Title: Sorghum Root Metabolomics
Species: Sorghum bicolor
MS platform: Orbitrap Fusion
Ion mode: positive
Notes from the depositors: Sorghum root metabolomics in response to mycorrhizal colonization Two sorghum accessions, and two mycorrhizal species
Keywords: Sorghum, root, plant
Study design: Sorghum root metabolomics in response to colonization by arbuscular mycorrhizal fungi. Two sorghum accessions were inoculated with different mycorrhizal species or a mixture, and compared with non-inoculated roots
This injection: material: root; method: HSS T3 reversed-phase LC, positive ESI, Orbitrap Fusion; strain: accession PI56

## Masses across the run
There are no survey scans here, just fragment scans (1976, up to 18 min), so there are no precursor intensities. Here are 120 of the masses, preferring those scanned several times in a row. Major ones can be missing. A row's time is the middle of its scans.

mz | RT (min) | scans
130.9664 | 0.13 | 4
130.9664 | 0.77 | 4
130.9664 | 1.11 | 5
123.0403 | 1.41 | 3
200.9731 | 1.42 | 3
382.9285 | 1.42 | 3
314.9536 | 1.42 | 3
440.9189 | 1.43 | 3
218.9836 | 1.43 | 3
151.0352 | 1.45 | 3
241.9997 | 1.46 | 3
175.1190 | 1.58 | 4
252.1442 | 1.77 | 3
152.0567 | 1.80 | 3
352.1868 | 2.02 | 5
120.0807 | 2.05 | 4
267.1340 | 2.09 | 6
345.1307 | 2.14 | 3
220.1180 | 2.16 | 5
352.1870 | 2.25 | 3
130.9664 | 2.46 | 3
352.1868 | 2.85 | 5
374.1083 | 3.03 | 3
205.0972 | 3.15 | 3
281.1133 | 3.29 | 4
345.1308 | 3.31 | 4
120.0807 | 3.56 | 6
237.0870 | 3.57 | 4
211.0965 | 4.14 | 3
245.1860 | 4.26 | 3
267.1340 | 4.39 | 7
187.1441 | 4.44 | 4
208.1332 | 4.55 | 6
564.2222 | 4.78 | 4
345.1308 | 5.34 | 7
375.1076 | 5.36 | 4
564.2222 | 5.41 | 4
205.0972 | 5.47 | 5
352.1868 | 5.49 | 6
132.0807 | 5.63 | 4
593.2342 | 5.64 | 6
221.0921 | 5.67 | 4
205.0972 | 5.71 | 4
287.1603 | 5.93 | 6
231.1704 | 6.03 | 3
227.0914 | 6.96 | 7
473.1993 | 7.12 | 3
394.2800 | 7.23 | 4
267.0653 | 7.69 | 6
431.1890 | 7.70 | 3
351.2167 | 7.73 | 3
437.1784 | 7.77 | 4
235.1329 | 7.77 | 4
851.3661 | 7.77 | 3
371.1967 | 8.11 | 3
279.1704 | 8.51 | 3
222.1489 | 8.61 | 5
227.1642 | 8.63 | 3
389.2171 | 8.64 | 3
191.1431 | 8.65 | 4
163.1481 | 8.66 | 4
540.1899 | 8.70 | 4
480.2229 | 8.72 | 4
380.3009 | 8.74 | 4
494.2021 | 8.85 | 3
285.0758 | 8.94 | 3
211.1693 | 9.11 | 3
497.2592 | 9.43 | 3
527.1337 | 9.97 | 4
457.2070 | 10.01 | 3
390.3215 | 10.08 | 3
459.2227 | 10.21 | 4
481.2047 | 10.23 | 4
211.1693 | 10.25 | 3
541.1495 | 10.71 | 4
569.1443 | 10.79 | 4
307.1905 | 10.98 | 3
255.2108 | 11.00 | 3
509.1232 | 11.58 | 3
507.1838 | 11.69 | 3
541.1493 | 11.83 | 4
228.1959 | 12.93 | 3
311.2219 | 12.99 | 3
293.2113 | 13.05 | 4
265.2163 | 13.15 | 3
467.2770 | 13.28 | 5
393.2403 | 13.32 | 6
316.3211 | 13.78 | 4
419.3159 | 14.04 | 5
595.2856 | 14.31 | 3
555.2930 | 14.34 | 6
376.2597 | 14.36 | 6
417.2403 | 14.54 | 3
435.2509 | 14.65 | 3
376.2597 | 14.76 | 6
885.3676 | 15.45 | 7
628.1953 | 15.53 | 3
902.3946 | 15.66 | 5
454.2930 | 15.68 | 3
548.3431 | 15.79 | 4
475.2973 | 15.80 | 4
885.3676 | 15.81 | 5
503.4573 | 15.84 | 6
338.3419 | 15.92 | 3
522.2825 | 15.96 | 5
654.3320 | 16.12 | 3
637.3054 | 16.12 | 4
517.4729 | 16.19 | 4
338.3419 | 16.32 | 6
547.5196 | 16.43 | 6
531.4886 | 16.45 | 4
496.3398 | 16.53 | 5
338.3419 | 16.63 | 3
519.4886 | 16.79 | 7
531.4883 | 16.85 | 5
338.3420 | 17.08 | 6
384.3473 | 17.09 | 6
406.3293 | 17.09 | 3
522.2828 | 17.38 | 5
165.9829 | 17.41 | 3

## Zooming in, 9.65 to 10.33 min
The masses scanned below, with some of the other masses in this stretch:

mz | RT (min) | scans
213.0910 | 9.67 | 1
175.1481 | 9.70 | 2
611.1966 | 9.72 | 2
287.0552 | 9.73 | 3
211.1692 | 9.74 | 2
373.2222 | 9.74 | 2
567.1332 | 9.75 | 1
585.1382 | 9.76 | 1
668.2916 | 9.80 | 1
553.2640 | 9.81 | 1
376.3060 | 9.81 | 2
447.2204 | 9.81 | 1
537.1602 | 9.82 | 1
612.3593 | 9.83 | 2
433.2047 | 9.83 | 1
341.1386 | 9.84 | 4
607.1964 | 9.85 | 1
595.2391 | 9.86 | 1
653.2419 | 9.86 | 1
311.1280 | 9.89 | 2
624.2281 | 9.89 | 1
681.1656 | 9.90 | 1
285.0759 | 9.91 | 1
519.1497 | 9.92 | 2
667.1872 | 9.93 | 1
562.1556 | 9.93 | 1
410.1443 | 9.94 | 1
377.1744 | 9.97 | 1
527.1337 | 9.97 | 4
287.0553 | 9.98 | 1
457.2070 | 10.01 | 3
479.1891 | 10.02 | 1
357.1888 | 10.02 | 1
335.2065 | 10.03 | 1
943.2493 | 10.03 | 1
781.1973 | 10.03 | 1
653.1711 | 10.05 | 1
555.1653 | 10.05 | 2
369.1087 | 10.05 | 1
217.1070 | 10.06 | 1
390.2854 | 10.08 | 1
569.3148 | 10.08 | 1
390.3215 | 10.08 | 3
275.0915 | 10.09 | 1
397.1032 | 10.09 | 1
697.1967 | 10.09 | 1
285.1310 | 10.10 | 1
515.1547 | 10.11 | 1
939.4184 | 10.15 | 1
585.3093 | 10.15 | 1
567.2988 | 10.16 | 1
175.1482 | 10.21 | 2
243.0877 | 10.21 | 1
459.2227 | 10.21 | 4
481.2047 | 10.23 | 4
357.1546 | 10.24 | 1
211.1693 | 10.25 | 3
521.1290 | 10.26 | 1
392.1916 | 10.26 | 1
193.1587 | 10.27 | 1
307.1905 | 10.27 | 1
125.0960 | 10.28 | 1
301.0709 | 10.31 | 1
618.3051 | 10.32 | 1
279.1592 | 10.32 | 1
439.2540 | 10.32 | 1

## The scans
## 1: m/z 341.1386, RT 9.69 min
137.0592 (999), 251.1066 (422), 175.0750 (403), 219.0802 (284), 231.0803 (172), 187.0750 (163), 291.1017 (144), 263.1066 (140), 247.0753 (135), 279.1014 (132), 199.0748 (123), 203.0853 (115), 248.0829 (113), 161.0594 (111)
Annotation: Composition C20H21O5+; not identified further. Confidence 1.00.
Fragment ions: 137.0592 C8H9O2+ | 161.0594 C10H9O2+ | 175.0750 C11H11O2+ | 187.0750 C12H11O2+ | 199.0748 C13H11O2+ | 203.0853 C16H11+ | 219.0802 C16H11O+ | 231.0803 C17H11O+ | 247.0753 C17H11O2+ | 248.0829 C17H12O2+• | 251.1066 C17H15O2+ (C3H6O3 lost) | 263.1066 C18H15O2+ (C2H6O3 lost) | 279.1014 C18H15O3+ (C2H6O2 lost)
Structure candidates for C20H22O6 [M+H-H2O]+, most likely first: Dehydrodiconiferyl alcohol, COc1cc(C2Oc3c(OC)cc(C=CCO)cc3C2CO)ccc1O, p=0.10 | COc1cc(C2Oc3cc(C=CCO)cc(OC)c3C2CO)ccc1O, p=0.03 | other, p=0.87

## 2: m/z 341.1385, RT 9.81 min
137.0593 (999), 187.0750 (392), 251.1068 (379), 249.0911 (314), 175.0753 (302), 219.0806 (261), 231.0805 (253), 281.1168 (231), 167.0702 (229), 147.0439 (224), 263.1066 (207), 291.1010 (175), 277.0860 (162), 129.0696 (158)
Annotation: Composition C20H21O5+; not identified further. Confidence 1.00.
Fragment ions: 129.0696 C10H9+ | 137.0593 C8H9O2+ | 147.0439 C9H7O2+ | 167.0702 C9H11O3+ | 175.0753 C11H11O2+ | 187.0750 C12H11O2+ | 219.0806 C16H11O+ | 231.0805 C17H11O+ | 249.0911 C17H13O2+ (C3H8O3 lost) | 251.1068 C17H15O2+ (C3H6O3 lost) | 263.1066 C18H15O2+ (C2H6O3 lost) | 281.1168 C18H17O3+ (C2H4O2 lost) | 291.1010 C19H15O3+
Structure candidates for C20H22O6 [M+H-H2O]+, most likely first: Dehydrodiconiferyl alcohol, COc1cc(C2Oc3c(OC)cc(C=CCO)cc3C2CO)ccc1O, p=0.09 | COc1cc(C2Oc3cc(C=CCO)cc(OC)c3C2CO)ccc1O, p=0.03 | other, p=0.88

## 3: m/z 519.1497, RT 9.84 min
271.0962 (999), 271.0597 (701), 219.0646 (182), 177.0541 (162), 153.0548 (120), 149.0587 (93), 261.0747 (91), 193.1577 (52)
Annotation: Ion formula probably C25H27O12+. Confidence 0.79.
Fragment ions: 149.0587 C9H9O2+ | 153.0548 C8H9O3+ | 177.0541 C10H9O3+ | 193.1577 C13H21O+ | 219.0646 C12H11O4+ | 261.0747 C14H13O5+ | 271.0597 C15H11O5+ | 271.0962 C16H15O4+

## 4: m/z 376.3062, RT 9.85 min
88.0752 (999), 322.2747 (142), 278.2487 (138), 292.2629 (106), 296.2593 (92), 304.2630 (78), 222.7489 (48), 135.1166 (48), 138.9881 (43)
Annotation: C20H42NO5+; most likely C20H41NO5 as [M+H]+. No structure assigned. Confidence 0.95.
Fragment ions: 88.0752 C4H10NO+ | 135.1166 C10H15+ | 292.2629 C19H34NO+ | 304.2630 C20H34NO+

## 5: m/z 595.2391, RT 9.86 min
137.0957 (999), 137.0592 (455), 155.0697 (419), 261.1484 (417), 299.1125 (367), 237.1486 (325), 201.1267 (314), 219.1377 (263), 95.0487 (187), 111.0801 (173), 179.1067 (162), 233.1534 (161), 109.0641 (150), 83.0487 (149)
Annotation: Composition C29H39O13+; not identified further. Confidence 0.94.
Fragment ions: 83.0487 C5H7O+ | 95.0487 C6H7O+ | 109.0641 C7H9O+ | 111.0801 C7H11O+ | 137.0592 C8H9O2+ | 137.0957 C9H13O+ | 155.0697 C8H11O3+ | 179.1067 C11H15O2+ | 201.1267 C14H17O+ | 219.1377 C14H19O2+ | 233.1534 C15H21O2+ | 237.1486 C14H21O3+ | 261.1484 C16H21O3+

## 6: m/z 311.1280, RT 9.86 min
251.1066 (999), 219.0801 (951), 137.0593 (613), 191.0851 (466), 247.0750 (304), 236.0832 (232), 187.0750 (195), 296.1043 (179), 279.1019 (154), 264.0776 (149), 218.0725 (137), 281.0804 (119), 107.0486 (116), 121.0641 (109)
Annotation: Composition C19H19O4+; not identified further. Confidence 1.00.
Fragment ions: 107.0486 C7H7O+ | 121.0641 C8H9O+ | 137.0593 C8H9O2+ | 187.0750 C12H11O2+ | 191.0851 C15H11+ | 218.0725 C16H10O+• | 219.0801 C16H11O+ (C3H8O3 lost) | 236.0832 C16H12O2+• | 247.0750 C17H11O2+ | 251.1066 C17H15O2+ (C2H4O2 lost) | 264.0776 C17H12O3+• | 281.0804 C17H13O4+ (C2H6 lost) | 296.1043 C18H16O4+•

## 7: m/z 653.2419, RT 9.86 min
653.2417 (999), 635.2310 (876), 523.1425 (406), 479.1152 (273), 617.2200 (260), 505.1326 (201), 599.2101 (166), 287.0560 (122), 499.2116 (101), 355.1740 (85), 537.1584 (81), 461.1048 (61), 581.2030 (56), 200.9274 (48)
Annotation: Formula candidates: C30H36F3N4O9+, score 0.48; C32H40ClF2N2O8+, score 0.48.

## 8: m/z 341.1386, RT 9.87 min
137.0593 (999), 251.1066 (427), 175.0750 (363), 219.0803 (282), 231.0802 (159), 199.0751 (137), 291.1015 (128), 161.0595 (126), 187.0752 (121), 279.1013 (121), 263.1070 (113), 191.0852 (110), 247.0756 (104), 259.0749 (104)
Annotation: Composition C20H21O5+; not identified further. Confidence 1.00.
Fragment ions: 137.0593 C8H9O2+ | 161.0595 C10H9O2+ | 175.0750 C11H11O2+ | 187.0752 C12H11O2+ | 191.0852 C15H11+ | 199.0751 C13H11O2+ | 219.0803 C16H11O+ | 231.0802 C17H11O+ | 251.1066 C17H15O2+ (C3H6O3 lost) | 259.0749 C18H11O2+ | 279.1013 C18H15O3+ (C2H6O2 lost) | 291.1015 C19H15O3+
Structure candidates for C20H22O6 [M+H-H2O]+, most likely first: Dehydrodiconiferyl alcohol, COc1cc(C2Oc3c(OC)cc(C=CCO)cc3C2CO)ccc1O, p=0.10 | COc1cc(C2Oc3cc(C=CCO)cc(OC)c3C2CO)ccc1O, p=0.03 | other, p=0.87

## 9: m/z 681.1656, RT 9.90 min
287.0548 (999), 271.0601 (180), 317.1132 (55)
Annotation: Ion formula probably C30H33O18+. Confidence 0.88. Class: Flavonoids.
Fragment ions: 271.0601 C15H11O5+ | 287.0548 C15H11O6+
Structure candidates for C30H32O18 [M+H]+, most likely first: Luteolin 7-(6''-malonylneohesperidoside), CC1OC(OC2C(Oc3cc(O)c4c(=O)cc(-c5ccc(O)c(O)c5)oc4c3)OC(COC(=O)CC(=O)O)C(O)C2O)C(O)C(O)C1O, p=0.27 | CC1OC(OC2C(Oc3cc(O)c4c(=O)cc(-c5ccc(O)c(O)c5)oc4c3)OC(CO)C(O)C2O)C(O)C(O)C1OC(=O)CC(=O)O, p=0.08 | O=C(O)CC(=O)OCC1OC(Oc2ccc(-c3cc(=O)c4c(O)cc(OC5OC(CO)C(O)C(O)C5O)cc4o3)cc2)C(O)C(O)C1O, p=0.06 | other, p=0.59

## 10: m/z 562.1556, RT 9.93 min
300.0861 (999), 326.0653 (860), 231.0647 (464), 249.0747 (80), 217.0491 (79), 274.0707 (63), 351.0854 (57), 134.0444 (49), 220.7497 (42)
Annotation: Formula candidates: C26H28NO13+, score 0.89. If C26H28NO13+: peaks explained: 351.0854 C20H15O6+, 326.0653 C17H12NO6+, 300.0861 C16H14NO5+, 274.0707 C14H12NO5+, 249.0747 C13H13O5+, 231.0647 C13H11O4+, 217.0491 C12H9O4+.

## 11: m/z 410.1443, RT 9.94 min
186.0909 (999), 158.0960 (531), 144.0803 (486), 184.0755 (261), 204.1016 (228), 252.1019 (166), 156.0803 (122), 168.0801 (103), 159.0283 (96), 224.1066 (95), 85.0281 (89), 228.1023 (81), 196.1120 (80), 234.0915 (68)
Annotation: C19H24NO9+; most likely C19H23NO9 as [M+H]+. No structure assigned. Confidence 0.97.
Fragment ions: 85.0281 C4H5O2+ | 144.0803 C10H10N+ | 156.0803 C11H10N+ | 158.0960 C11H12N+ | 159.0283 C6H7O5+ | 168.0801 C12H10N+ | 184.0755 C12H10NO+ | 186.0909 C12H12NO+ | 196.1120 C14H14N+ | 204.1016 C12H14NO2+ | 224.1066 C15H14NO+ | 252.1019 C16H14NO2+

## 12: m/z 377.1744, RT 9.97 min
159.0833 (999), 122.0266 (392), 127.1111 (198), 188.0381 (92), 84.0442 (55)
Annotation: C16H29N2O6S+; most likely C16H28N2O6S as [M+H]+. No structure assigned. Confidence 0.91. Class: Carboxylic acids and derivatives.
Fragment ions: 84.0442 C4H6NO+ | 122.0266 C3H8NO2S+ | 127.1111 C8H15O+ | 159.0833 C8H15OS+

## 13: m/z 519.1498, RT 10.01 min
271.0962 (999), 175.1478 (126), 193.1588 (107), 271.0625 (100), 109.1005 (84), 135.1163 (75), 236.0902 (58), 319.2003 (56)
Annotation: Tentatively 6'-Malonyl-3-Glu Medicarpin (NMR), COc1ccc2c(c1)OC1c3ccc(OC4OC(COC(=O)CC(=O)O)C(O)C(O)C4O)cc3OCC21 or a related isomer (C25H26O12, [M+H]+). Confidence 0.58.
Fragment ions: 109.1005 C8H13+ | 135.1163 C10H15+ | 175.1478 C13H19+ | 193.1588 C13H21O+ | 271.0962 C16H15O4+

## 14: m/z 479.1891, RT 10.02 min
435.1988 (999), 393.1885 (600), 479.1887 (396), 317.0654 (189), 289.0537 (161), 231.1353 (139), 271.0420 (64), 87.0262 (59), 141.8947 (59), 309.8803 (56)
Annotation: C22H32NaO10+; most likely C22H32O10 as [M+Na]+. No structure assigned.

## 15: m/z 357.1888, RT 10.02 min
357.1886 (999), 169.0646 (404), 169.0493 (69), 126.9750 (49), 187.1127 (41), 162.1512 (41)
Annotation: Ion formula probably C16H30NaO7+. This ion alone may not settle the call. Confidence 0.80.
Fragment ions: 169.0493 C8H9O4+ | 169.0646 C12H9O+ | 357.1886 C16H30NaO7+ precursor

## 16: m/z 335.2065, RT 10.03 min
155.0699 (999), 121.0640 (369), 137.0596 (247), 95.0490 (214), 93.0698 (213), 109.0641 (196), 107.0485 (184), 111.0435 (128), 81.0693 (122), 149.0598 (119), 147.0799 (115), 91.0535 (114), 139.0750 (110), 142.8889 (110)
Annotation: Ion formula probably C16H31O7+. Confidence 0.81.
Fragment ions: 81.0693 C6H9+ | 91.0535 C7H7+ | 93.0698 C7H9+ | 95.0490 C6H7O+ | 107.0485 C7H7O+ | 109.0641 C7H9O+ | 111.0435 C6H7O2+ | 121.0640 C8H9O+ | 137.0596 C8H9O2+ | 139.0750 C8H11O2+ | 147.0799 C10H11O+ | 149.0598 C9H9O2+ | 155.0699 C8H11O3+

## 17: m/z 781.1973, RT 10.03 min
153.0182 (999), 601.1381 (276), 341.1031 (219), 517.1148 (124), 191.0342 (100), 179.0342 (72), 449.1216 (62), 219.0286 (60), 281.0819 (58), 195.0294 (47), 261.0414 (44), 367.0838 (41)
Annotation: Ion formula probably C38H37O18+. Confidence 0.69.
Fragment ions: 153.0182 C7H5O4+ | 179.0342 C9H7O4+ | 219.0286 C11H7O5+ | 449.1216 C25H21O8+ | 601.1381 C25H29O17+

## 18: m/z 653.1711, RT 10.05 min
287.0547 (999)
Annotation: Composition C29H33O17+; not identified further. Confidence 0.97. Class: Flavonoids.
Fragment ions: 287.0547 C15H11O6+
Structure candidates for C29H32O17 [M+H]+, most likely first: Luteolin 7-(6'''-acetylallosyl-(1->2)-glucoside), CC(=O)OCC1OC(OC2C(Oc3cc(O)c4c(=O)cc(-c5ccc(O)c(O)c5)oc4c3)OC(CO)C(O)C2O)C(O)C(O)C1O, p=0.12 | other, p=0.88

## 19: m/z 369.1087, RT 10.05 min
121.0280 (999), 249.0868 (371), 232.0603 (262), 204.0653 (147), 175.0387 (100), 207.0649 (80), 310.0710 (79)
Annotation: Formula candidates: C19H17N2O6+, score 0.52. The first would be C19H16N2O6 as [M+H]+. If C19H17N2O6+: assigned product ions: 249.0868 C12H13N2O4+, 232.0603 C12H10NO4+, 207.0649 C11H11O4+, 204.0653 C11H10NO3+, 175.0387 C10H7O3+, 121.0280 C7H5O2+.

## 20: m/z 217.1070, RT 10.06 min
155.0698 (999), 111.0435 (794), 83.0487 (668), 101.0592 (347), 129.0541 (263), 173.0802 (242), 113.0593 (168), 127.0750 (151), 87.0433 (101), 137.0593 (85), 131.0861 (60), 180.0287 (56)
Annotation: C10H17O5+; most likely C10H16O5 as [M+H]+. No structure assigned. Confidence 0.87.
Fragment ions: 83.0487 C5H7O+ | 87.0433 C4H7O2+ | 101.0592 C5H9O2+ | 111.0435 C6H7O2+ | 113.0593 C6H9O2+ | 127.0750 C7H11O2+ (C3H6O3 lost) | 129.0541 C6H9O3+ (C4H8O2 lost) | 137.0593 C8H9O2+ | 155.0698 C8H11O3+ (C2H6O2 lost) | 173.0802 C8H13O4+ (C2H4O lost)

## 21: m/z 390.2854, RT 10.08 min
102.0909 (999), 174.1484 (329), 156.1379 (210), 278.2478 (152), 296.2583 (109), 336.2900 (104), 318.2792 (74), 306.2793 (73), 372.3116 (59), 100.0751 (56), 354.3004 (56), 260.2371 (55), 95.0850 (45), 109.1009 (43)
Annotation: Ion formula probably C20H40NO6+. This spectrum alone may not be enough to confirm it. Confidence 0.56.
Fragment ions: 95.0850 C7H11+ | 109.1009 C8H13+ | 156.1379 C9H18NO+ | 174.1484 C9H20NO2+ | 260.2371 C18H30N+ | 278.2478 C18H32NO+ | 296.2583 C18H34NO2+ (C2H6O4 lost)

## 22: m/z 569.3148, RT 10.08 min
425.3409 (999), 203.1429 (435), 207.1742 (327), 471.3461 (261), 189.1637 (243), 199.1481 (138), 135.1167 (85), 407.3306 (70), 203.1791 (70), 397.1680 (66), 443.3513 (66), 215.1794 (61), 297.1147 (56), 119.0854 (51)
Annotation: C30H49O8S+; most likely C30H48O8S as [M+H]+. No structure assigned. Confidence 0.88.
Fragment ions: 119.0854 C9H11+ | 135.1167 C10H15+ | 189.1637 C14H21+ | 199.1481 C15H19+ | 203.1429 C14H19O+ | 203.1791 C15H23+ | 207.1742 C14H23O+ | 215.1794 C16H23+ | 297.1147 C15H21O4S+ | 407.3306 C29H43O+ | 425.3409 C29H45O2+ | 443.3513 C29H47O3+ | 471.3461 C30H47O4+ (H2O4S lost)

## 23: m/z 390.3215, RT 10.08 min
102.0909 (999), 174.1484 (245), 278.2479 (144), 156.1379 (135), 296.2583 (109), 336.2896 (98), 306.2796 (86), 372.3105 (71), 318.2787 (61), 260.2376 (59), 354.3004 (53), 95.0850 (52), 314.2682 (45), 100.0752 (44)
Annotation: C21H44NO5+; most likely C21H43NO5 as [M+H]+. No structure assigned. Confidence 0.82.
Fragment ions: 95.0850 C7H11+ | 100.0752 C5H10NO+ | 102.0909 C5H12NO+ | 156.1379 C9H18NO+ | 174.1484 C9H20NO2+ | 296.2583 C18H34NO2+ | 314.2682 C18H36NO3+ (C3H8O2 lost) | 318.2787 C21H36NO+ | 372.3105 C21H42NO4+ (H2O lost)

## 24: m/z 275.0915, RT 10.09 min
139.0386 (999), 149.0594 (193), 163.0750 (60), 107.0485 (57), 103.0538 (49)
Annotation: C15H15O5+; most likely C15H14O5 as [M+H]+. No structure assigned. Confidence 0.99. Class: Flavonoids.
Fragment ions: 103.0538 C8H7+ | 107.0485 C7H7O+ | 139.0386 C7H7O3+ | 149.0594 C9H9O2+ | 163.0750 C10H11O2+
Structure candidates for C15H14O5 [M+H]+, most likely first: Luteoliflavan, Oc1cc(O)c2c(c1)OC(c1ccc(O)c(O)c1)CC2, p=0.07 | Afzelechin, Oc1ccc(C2Oc3cc(O)cc(O)c3CC2O)cc1, p=0.07 | other, p=0.86

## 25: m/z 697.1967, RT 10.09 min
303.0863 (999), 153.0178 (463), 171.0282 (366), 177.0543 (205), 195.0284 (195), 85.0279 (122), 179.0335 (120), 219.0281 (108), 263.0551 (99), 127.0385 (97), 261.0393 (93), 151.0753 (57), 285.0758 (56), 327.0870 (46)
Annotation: Composition C31H37O18+; not identified further. Confidence 0.99. Class: Flavonoids.
Fragment ions: 85.0279 C4H5O2+ | 127.0385 C6H7O3+ | 151.0753 C9H11O2+ | 153.0178 C7H5O4+ | 171.0282 C7H7O5+ | 177.0543 C10H9O3+ | 179.0335 C9H7O4+ | 195.0284 C9H7O5+ | 219.0281 C11H7O5+ | 261.0393 C13H9O6+

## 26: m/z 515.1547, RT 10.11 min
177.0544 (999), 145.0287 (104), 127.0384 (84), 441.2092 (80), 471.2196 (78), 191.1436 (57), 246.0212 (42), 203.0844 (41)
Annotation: C26H27O11+; most likely C26H26O11 as [M+H]+. No structure assigned. Confidence 0.71.
Fragment ions: 127.0384 C6H7O3+ | 145.0287 C9H5O2+ | 177.0544 C10H9O3+ | 203.0844 C16H11+

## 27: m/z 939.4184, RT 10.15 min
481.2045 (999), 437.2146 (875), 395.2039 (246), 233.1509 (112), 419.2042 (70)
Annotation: Ion formula probably C44H68NaO20+. Confidence 0.59.
Fragment ions: 233.1509 C13H22NaO2+ | 419.2042 C23H31O7+ | 437.2146 C23H33O8+ | 481.2045 C24H33O10+

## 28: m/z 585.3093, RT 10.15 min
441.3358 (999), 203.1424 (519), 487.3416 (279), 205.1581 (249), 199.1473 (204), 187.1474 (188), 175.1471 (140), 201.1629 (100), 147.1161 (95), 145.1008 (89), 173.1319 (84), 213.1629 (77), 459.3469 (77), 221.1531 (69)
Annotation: C30H49O9S+; most likely C30H48O9S as [M+H]+. No structure assigned. Confidence 0.74.
Fragment ions: 145.1008 C11H13+ | 147.1161 C11H15+ | 173.1319 C13H17+ | 175.1471 C13H19+ | 187.1474 C14H19+ | 199.1473 C15H19+ | 201.1629 C15H21+ | 203.1424 C14H19O+ | 205.1581 C14H21O+ | 213.1629 C16H21+ | 221.1531 C14H21O2+ | 441.3358 C29H45O3+

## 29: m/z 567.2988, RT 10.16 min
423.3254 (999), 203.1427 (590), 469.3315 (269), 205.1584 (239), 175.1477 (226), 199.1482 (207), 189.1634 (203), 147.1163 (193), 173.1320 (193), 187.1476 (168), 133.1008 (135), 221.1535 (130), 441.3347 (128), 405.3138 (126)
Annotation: Elutes with scan 28, and together they fit one molecule, C30H48O9S, as [M+H]+ there and [M+H-H2O]+ here. So this ion is probably C30H47O8S+.
Fragment ions: 133.1008 C10H13+ | 147.1163 C11H15+ | 173.1320 C13H17+ | 175.1477 C13H19+ | 187.1476 C14H19+ | 189.1634 C14H21+ | 199.1482 C15H19+ | 203.1427 C14H19O+ | 205.1584 C14H21O+ | 221.1535 C14H21O2+ | 405.3138 C29H41O+ | 423.3254 C29H43O2+ | 441.3347 C29H45O3+

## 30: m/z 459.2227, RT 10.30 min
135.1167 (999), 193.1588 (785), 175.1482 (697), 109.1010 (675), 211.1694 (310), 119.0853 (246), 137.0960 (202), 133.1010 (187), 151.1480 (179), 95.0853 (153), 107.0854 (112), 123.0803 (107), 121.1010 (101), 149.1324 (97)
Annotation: Tentatively CC1=CC(=O)CC(C)(C)C1CCC(C)OC1OC(COC(=O)CC(=O)O)C(O)C(O)C1O or a related isomer (C22H34O10, [M+H]+). Confidence 0.69. Class: Fatty Acyls.
Fragment ions: 95.0853 C7H11+ | 107.0854 C8H11+ | 109.1010 C8H13+ | 119.0853 C9H11+ | 121.1010 C9H13+ | 123.0803 C8H11O+ | 133.1010 C10H13+ | 135.1167 C10H15+ | 137.0960 C9H13O+ | 149.1324 C11H17+ | 151.1480 C11H19+ | 175.1482 C13H19+ | 193.1588 C13H21O+ | 211.1694 C13H23O2+

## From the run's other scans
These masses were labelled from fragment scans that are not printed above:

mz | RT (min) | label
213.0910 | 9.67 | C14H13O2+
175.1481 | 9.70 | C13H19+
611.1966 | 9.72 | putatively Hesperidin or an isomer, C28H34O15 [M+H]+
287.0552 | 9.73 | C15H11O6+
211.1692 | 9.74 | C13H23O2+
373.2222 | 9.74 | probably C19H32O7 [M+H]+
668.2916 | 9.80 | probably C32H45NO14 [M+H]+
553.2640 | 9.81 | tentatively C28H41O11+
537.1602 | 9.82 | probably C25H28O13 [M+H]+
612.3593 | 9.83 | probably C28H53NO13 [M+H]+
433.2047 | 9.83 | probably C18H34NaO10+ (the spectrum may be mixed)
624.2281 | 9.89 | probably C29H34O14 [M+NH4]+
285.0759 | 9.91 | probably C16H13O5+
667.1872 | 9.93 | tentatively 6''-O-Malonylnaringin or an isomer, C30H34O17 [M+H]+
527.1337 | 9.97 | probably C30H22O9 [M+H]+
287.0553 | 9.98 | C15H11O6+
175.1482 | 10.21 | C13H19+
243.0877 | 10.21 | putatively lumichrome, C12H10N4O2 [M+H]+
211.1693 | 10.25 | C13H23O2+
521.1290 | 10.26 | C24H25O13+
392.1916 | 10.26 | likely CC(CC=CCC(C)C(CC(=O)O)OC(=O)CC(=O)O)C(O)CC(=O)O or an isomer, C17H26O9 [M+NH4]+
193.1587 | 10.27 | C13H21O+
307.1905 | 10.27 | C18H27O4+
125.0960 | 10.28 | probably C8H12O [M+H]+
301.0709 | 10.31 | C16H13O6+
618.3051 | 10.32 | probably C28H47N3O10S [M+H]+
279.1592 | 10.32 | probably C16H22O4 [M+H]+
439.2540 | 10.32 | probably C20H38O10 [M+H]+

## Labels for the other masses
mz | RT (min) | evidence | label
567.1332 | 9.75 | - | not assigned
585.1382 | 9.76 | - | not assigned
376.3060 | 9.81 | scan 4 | probably C20H41NO5 [M+H]+
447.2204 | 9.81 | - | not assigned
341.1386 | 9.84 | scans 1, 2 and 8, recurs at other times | C20H21O5+ (perhaps background, or a peak's tail)
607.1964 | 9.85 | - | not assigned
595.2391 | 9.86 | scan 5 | C29H39O13+
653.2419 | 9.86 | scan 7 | not assigned
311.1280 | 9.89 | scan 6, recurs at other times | C19H19O4+ (perhaps background, or a peak's tail)
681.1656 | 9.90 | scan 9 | tentatively C30H33O18+
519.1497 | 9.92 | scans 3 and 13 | tentatively 6'-Malonyl-3-Glu Medicarpin (NMR) or an isomer, C25H26O12 [M+H]+
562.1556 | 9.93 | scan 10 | not assigned
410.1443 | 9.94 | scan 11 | probably C19H23NO9 [M+H]+
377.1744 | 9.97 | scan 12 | probably C16H28N2O6S [M+H]+
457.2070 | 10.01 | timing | probably [M+H]+ of the molecule that gives 479.1891 (C22H32O10)
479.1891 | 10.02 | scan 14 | probably C22H32O10 [M+Na]+
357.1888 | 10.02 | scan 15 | tentatively C16H30NaO7+
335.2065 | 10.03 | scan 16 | tentatively C16H31O7+
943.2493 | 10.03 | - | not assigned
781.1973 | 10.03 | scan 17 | tentatively C38H37O18+
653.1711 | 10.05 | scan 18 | C29H33O17+
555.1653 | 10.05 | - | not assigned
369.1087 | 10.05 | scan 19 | not assigned
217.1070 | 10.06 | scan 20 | probably C10H16O5 [M+H]+
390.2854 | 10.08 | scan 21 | tentatively C20H40NO6+
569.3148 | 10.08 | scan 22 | probably C30H48O8S [M+H]+
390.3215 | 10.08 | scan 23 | probably C21H43NO5 [M+H]+
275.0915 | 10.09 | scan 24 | probably C15H14O5 [M+H]+
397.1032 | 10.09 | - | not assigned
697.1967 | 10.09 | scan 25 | C31H37O18+
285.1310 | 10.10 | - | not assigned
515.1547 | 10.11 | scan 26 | probably C26H26O11 [M+H]+
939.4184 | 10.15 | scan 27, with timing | probably [2M+Na]+ of the molecule that gives 459.2227 (C22H34O10)
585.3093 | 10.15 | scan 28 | probably C30H48O9S [M+H]+
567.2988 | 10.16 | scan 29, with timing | probably [M+H-H2O]+ of the molecule that gives 585.3093 (C30H48O9S)
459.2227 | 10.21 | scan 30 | tentatively CC1=CC(=O)CC(C)(C)C1CCC(C)OC1OC(COC(=O)CC(=O)O)C(O)C(O)C1O or an isomer, C22H34O10 [M+H]+
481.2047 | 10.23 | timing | probably [M+Na]+ of the molecule that gives 459.2227 (C22H34O10)
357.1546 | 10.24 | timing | probably [M+H-H2O]+ of the molecule that gives 392.1916 (C17H26O9)

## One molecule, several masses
- At 10.02 min, 2 masses probably come from one molecule, C22H32O10: 479.1891 [M+Na]+ and 457.2070 [M+H]+.
- At 10.15 min, 2 masses probably come from one molecule, C30H48O9S: 585.3093 [M+H]+ and 567.2988 [M+H-H2O]+.
- At 10.21 min, 3 masses probably come from one molecule, tentatively CC1=CC(=O)CC(C)(C)C1CCC(C)OC1OC(COC(=O)CC(=O)O)C(O)C(O)C1O or an isomer (C22H34O10): 459.2227 [M+H]+, 481.2047 [M+Na]+ and 939.4184 [2M+Na]+.
- At 10.26 min, 2 masses probably come from one molecule, likely CC(CC=CCC(C)C(CC(=O)O)OC(=O)CC(=O)O)C(O)CC(=O)O or an isomer (C17H26O9): 392.1916 [M+NH4]+ and 357.1546 [M+H-H2O]+.